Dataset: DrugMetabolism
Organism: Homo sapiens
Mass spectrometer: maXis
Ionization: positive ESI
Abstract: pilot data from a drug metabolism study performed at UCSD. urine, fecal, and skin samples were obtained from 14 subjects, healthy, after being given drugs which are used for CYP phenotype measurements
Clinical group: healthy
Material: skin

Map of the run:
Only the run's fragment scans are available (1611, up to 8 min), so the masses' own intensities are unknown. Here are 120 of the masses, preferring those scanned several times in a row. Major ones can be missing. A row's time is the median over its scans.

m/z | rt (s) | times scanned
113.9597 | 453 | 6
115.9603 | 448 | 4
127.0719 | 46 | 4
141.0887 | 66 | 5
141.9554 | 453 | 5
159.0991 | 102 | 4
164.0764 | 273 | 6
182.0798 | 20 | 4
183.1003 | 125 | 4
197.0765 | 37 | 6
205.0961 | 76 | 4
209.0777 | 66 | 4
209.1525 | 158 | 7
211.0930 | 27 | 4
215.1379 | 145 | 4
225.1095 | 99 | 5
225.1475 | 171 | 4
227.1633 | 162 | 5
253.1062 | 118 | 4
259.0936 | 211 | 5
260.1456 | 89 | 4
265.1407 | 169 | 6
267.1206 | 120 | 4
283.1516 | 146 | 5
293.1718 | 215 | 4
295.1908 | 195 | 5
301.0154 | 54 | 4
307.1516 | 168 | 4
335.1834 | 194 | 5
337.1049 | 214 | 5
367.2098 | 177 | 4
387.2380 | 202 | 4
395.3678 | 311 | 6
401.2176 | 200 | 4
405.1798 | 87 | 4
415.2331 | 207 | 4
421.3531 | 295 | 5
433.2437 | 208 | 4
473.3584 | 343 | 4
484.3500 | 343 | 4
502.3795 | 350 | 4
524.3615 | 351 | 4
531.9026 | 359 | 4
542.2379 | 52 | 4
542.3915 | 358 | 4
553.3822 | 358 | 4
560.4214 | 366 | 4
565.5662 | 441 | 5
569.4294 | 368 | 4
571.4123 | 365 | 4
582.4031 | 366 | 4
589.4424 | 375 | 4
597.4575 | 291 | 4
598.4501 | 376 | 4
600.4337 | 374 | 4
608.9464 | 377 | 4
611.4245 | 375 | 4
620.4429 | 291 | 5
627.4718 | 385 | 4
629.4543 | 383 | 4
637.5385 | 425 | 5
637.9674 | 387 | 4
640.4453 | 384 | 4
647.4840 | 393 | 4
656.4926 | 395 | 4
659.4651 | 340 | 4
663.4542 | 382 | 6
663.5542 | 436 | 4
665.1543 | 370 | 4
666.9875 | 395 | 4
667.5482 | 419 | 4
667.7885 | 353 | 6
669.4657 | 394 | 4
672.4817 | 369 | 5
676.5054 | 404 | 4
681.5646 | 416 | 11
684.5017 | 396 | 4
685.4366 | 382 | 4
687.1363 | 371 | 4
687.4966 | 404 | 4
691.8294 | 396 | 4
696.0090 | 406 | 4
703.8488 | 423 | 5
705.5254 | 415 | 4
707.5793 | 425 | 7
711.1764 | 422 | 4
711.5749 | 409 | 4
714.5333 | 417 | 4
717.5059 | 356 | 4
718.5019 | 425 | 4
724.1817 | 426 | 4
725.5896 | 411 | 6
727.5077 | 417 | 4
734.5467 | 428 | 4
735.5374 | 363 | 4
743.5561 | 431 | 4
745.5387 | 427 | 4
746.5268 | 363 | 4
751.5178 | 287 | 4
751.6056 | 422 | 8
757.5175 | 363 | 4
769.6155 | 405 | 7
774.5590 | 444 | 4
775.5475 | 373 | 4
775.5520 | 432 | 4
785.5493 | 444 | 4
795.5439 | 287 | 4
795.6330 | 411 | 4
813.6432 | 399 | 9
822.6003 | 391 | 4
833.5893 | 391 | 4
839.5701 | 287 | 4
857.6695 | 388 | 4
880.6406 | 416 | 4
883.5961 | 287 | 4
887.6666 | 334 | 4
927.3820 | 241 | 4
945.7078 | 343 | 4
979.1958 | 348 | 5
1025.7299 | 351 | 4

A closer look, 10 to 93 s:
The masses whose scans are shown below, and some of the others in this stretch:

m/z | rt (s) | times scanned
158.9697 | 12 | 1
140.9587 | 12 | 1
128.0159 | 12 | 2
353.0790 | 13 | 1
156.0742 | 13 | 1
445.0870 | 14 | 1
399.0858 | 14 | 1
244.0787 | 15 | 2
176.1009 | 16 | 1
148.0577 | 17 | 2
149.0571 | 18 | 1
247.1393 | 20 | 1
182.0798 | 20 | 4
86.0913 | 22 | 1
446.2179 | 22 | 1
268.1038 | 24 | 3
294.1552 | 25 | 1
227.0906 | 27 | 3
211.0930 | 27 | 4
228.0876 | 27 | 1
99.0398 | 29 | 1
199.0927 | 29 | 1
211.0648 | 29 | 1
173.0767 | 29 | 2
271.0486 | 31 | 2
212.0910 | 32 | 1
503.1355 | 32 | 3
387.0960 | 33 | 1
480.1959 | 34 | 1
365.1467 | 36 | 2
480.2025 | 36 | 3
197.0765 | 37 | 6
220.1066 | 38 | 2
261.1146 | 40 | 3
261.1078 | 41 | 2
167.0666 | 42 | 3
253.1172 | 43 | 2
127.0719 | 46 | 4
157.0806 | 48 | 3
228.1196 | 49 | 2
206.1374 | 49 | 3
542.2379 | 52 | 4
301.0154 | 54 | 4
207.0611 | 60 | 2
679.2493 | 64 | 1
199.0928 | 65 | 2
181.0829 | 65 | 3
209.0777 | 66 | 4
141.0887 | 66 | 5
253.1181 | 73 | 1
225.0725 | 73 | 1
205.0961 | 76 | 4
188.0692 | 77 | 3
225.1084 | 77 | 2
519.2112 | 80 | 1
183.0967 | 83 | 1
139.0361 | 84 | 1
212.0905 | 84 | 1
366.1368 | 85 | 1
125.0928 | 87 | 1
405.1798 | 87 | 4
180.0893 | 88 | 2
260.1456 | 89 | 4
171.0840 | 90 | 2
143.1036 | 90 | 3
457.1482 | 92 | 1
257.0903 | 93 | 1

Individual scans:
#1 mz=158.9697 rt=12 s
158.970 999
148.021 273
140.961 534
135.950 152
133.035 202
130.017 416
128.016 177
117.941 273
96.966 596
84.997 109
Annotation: No confident match or formula.

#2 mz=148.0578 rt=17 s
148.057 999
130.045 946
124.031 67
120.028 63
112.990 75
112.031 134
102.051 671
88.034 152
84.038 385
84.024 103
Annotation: Best ion formula, uncertain: C3H11NNaO4+. This ion alone may not settle the call.

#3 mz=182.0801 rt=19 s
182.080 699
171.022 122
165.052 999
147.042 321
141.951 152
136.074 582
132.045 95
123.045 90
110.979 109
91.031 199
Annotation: Ion C9H12NO3+, likely [M+H]+ of C9H11NO3; structure open. A better scan would help confirm this.
Chance of each structure for C9H11NO3 [M+H]+: Tyrosine, NC(Cc1ccc(O)cc1)C(=O)O: 23%; 2-[(2-hydroxyphenyl)methylamino]acetic acid, O=C(O)CNCc1ccccc1O: 5%; something else: 72%

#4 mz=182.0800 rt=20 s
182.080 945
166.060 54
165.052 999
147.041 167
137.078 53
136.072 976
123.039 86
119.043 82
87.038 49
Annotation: Ion formula C9H12NO3+; adduct and structure open. A better scan would help confirm this.

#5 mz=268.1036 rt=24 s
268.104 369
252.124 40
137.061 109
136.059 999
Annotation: Tentatively Adenosine, Nc1ncnc2c1ncn2C1OC(CO)C(O)C1O or a related isomer (C10H13N5O4, [M+H]+).
Chance of each structure for C10H13N5O4 [M+H]+: Adenosine, Nc1ncnc2c1ncn2C1OC(CO)C(O)C1O: 29%; something else: 71%

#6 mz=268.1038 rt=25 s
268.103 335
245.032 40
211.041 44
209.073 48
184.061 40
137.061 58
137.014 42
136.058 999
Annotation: Best ion formula, uncertain: C10H14N5O4+. Class: Purine nucleosides.
Chance of each structure for C10H13N5O4 [M+H]+: Adenosine, Nc1ncnc2c1ncn2C1OC(CO)C(O)C1O: 26%; something else: 74%

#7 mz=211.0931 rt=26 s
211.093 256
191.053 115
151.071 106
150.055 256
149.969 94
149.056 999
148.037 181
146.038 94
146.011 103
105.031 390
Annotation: Best ion formula, uncertain: C9H16NaO4+. A better scan would help confirm this.

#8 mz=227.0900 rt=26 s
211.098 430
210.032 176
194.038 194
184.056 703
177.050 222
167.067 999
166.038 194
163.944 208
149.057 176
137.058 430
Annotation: Neutral losses: C2H4O2 to 167.067.

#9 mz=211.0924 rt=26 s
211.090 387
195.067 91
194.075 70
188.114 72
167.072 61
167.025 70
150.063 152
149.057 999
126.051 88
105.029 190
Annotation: Best ion formula, uncertain: C9H16NaO4+. A better scan would help confirm this.

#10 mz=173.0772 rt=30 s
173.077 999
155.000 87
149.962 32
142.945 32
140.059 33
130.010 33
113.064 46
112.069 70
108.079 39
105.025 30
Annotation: Best ion formula, uncertain: C6H14NaO4+. This ion alone may not settle the call.

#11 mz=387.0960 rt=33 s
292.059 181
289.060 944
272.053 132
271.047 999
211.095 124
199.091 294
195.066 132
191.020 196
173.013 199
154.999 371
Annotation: Formula candidates: C14H19N4O7S+, score 0.09.

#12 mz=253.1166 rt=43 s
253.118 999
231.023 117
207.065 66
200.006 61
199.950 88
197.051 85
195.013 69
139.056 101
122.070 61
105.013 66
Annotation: Best ion formula, uncertain: C12H17N2O4+. A better scan would help confirm this.

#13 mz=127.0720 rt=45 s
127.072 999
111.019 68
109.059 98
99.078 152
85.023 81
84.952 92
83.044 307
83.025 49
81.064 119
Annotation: Best ion formula, uncertain: C5H12NaO2+. A better scan would help confirm this.

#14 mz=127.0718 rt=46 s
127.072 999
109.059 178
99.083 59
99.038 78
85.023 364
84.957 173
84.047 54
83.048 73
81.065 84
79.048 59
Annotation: Best ion formula, uncertain: C5H12NaO2+. A better scan would help confirm this.

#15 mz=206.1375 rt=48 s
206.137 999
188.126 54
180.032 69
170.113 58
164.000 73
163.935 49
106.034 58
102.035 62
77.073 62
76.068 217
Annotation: Ion formula C9H20NO4+; adduct and structure open. A better scan would help confirm this.

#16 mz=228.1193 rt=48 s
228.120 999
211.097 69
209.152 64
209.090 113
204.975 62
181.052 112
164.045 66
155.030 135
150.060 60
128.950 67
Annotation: Best ion formula, uncertain: C9H19NNaO4+. This ion alone may not settle the call.

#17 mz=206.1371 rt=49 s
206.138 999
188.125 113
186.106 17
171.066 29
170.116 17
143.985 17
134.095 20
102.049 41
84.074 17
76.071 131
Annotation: Fragment formulas: 188.125 C9H18NO3+, 170.116 C9H16NO2+, 134.095 C9H12N+. Best ion formula, uncertain: C9H20NO4+.

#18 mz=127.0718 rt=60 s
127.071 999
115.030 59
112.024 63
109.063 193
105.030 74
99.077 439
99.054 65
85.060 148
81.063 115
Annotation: Neutral losses: CO to 99.077, C2H2O to 85.060.

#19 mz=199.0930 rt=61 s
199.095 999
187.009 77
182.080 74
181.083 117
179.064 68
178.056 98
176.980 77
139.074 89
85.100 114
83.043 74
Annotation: Ion formula C8H16NaO4+; adduct and structure open. This ion alone may not settle the call.

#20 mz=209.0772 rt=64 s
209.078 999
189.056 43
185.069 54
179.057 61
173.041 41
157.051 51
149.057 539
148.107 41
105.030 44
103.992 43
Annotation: Best ion formula, uncertain: C9H14NaO4+. A better scan would help confirm this.

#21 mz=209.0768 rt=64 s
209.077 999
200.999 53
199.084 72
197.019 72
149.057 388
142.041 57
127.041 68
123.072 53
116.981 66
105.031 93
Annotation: Best ion formula, uncertain: C9H14NaO4+. A better scan would help confirm this.

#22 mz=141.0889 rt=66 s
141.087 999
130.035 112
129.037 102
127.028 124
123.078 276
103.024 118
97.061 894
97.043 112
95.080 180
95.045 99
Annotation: Best ion formula, uncertain: C6H14NaO2+.
Chance of each structure for C6H14O2 [M+Na]+: 2-Butoxyethanol, CCCCOCCO: 36%; 1,2-Hexanediol, CCCCC(O)CO: 3%; something else: 61%

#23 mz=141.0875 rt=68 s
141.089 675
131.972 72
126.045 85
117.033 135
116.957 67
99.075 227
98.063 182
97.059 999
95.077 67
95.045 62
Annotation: Best ion formula, uncertain: C6H14NaO2+. A better scan would help confirm this. Some main peaks are unassigned, so the spectrum may be mixed.

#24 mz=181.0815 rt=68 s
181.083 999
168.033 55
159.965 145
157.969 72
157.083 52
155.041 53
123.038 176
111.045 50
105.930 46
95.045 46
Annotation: Ion formula C8H14NaO3+; adduct and structure open. This ion alone may not settle the call.

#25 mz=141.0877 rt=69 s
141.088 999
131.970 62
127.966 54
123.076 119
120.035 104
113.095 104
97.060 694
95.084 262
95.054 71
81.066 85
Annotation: Best ion formula, uncertain: C6H14NaO2+. A better scan would help confirm this.

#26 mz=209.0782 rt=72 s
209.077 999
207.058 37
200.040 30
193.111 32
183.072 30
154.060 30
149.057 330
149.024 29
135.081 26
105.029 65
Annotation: Best ion formula, uncertain: C9H14NaO4+.

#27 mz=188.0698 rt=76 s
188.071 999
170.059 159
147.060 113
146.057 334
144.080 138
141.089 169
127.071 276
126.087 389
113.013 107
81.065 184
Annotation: Ion formula C11H10NO2+; adduct and structure open. A better scan would help confirm this. Some main peaks are unassigned, so the spectrum may be mixed.

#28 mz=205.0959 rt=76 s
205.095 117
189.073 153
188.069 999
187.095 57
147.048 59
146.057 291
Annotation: [M+H]+ of C11H12N2O2, probably Tryptophan, NC(Cc1c[nH]c2ccccc12)C(=O)O. Class: Indoles and derivatives. A better scan would help confirm this.
Chance of each structure for C11H12N2O2 [M+H]+: Tryptophan, NC(Cc1c[nH]c2ccccc12)C(=O)O: 87%; something else: 13%

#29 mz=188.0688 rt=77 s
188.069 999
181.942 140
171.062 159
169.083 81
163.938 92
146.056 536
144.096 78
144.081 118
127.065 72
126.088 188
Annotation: Elutes with scan 28, and together they fit one molecule, C11H12N2O2, as [M+H]+ there and [M+H-NH3]+ here. So this ion is probably C11H10NO2+.

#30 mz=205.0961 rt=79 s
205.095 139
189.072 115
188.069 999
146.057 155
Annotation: [M+H]+ of C11H12N2O2, probably Tryptophan, NC(Cc1c[nH]c2ccccc12)C(=O)O. A better scan would help confirm this.
Chance of each structure for C11H12N2O2 [M+H]+: Tryptophan, NC(Cc1c[nH]c2ccccc12)C(=O)O: 71%; something else: 29%

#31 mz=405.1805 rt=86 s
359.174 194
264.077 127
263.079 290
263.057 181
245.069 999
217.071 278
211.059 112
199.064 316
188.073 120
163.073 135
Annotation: Best ion formula, uncertain: C24H25N2O4+. A better scan would help confirm this.

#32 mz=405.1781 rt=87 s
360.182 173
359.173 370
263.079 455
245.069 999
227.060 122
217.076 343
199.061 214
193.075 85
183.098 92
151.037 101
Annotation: Best ion formula, uncertain: C24H25N2O4+. A better scan would help confirm this.

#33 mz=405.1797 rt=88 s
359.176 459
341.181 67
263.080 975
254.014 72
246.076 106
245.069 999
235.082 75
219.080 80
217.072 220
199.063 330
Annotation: Best ion formula, uncertain: C24H25N2O4+. A better scan would help confirm this.

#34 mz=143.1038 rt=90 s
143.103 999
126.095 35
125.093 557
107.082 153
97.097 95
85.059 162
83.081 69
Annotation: Best ion formula, uncertain: C6H16NaO2+. This ion alone may not settle the call.

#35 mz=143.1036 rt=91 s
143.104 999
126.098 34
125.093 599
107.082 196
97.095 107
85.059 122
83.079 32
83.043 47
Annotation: Best ion formula, uncertain: C6H16NaO2+. This ion alone may not settle the call.

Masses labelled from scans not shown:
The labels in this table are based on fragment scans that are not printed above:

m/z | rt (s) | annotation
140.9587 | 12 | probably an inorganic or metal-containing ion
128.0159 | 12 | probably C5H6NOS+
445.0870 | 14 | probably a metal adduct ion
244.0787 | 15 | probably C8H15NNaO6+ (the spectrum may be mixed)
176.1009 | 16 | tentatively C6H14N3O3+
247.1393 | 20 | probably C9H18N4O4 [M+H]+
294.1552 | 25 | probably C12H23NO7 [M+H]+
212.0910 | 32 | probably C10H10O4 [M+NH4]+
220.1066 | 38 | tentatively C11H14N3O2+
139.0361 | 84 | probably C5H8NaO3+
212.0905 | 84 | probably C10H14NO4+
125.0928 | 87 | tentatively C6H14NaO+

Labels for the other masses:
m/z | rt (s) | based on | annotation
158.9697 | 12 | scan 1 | no label
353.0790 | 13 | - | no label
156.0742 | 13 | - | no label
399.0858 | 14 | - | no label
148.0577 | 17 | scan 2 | tentatively C3H11NNaO4+
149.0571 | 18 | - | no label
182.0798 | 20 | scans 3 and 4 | probably C9H11NO3 [M+H]+
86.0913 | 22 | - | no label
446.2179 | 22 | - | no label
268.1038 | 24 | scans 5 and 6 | tentatively Adenosine or an isomer, C10H13N5O4 [M+H]+
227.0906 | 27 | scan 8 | no label
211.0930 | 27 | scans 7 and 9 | tentatively C9H16NaO4+
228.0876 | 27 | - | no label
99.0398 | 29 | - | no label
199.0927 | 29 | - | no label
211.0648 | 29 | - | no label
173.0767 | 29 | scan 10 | tentatively C6H14NaO4+
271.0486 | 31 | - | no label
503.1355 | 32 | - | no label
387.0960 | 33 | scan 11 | no label
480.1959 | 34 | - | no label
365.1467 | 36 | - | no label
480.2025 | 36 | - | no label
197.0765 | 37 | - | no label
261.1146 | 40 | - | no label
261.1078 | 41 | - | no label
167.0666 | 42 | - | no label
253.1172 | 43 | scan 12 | tentatively C12H17N2O4+
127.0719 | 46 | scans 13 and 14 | tentatively C5H12NaO2+
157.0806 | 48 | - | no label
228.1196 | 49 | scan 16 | tentatively C9H19NNaO4+
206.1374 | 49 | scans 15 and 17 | probably C9H20NO4+
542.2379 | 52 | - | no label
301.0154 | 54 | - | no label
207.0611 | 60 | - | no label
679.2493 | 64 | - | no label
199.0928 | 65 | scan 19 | probably C8H16NaO4+
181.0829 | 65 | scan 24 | probably C8H14NaO3+
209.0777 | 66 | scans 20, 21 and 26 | tentatively C9H14NaO4+
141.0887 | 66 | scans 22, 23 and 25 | tentatively C6H14NaO2+
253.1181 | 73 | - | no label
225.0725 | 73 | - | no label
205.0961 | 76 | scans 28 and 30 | likely Tryptophan, C11H12N2O2 [M+H]+
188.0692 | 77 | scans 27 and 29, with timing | probably [M+H-NH3]+ of the molecule that gives 205.0961 (likely Tryptophan)
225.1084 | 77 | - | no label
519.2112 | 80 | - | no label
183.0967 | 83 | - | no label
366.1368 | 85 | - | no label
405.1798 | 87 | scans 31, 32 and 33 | tentatively C24H25N2O4+
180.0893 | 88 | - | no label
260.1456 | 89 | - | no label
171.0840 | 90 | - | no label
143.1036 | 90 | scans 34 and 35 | tentatively C6H16NaO2+
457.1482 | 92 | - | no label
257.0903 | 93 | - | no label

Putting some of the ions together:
- At 76 s, 2 masses probably come from one molecule, likely Tryptophan (C11H12N2O2): 205.0961 [M+H]+ and 188.0692 [M+H-NH3]+.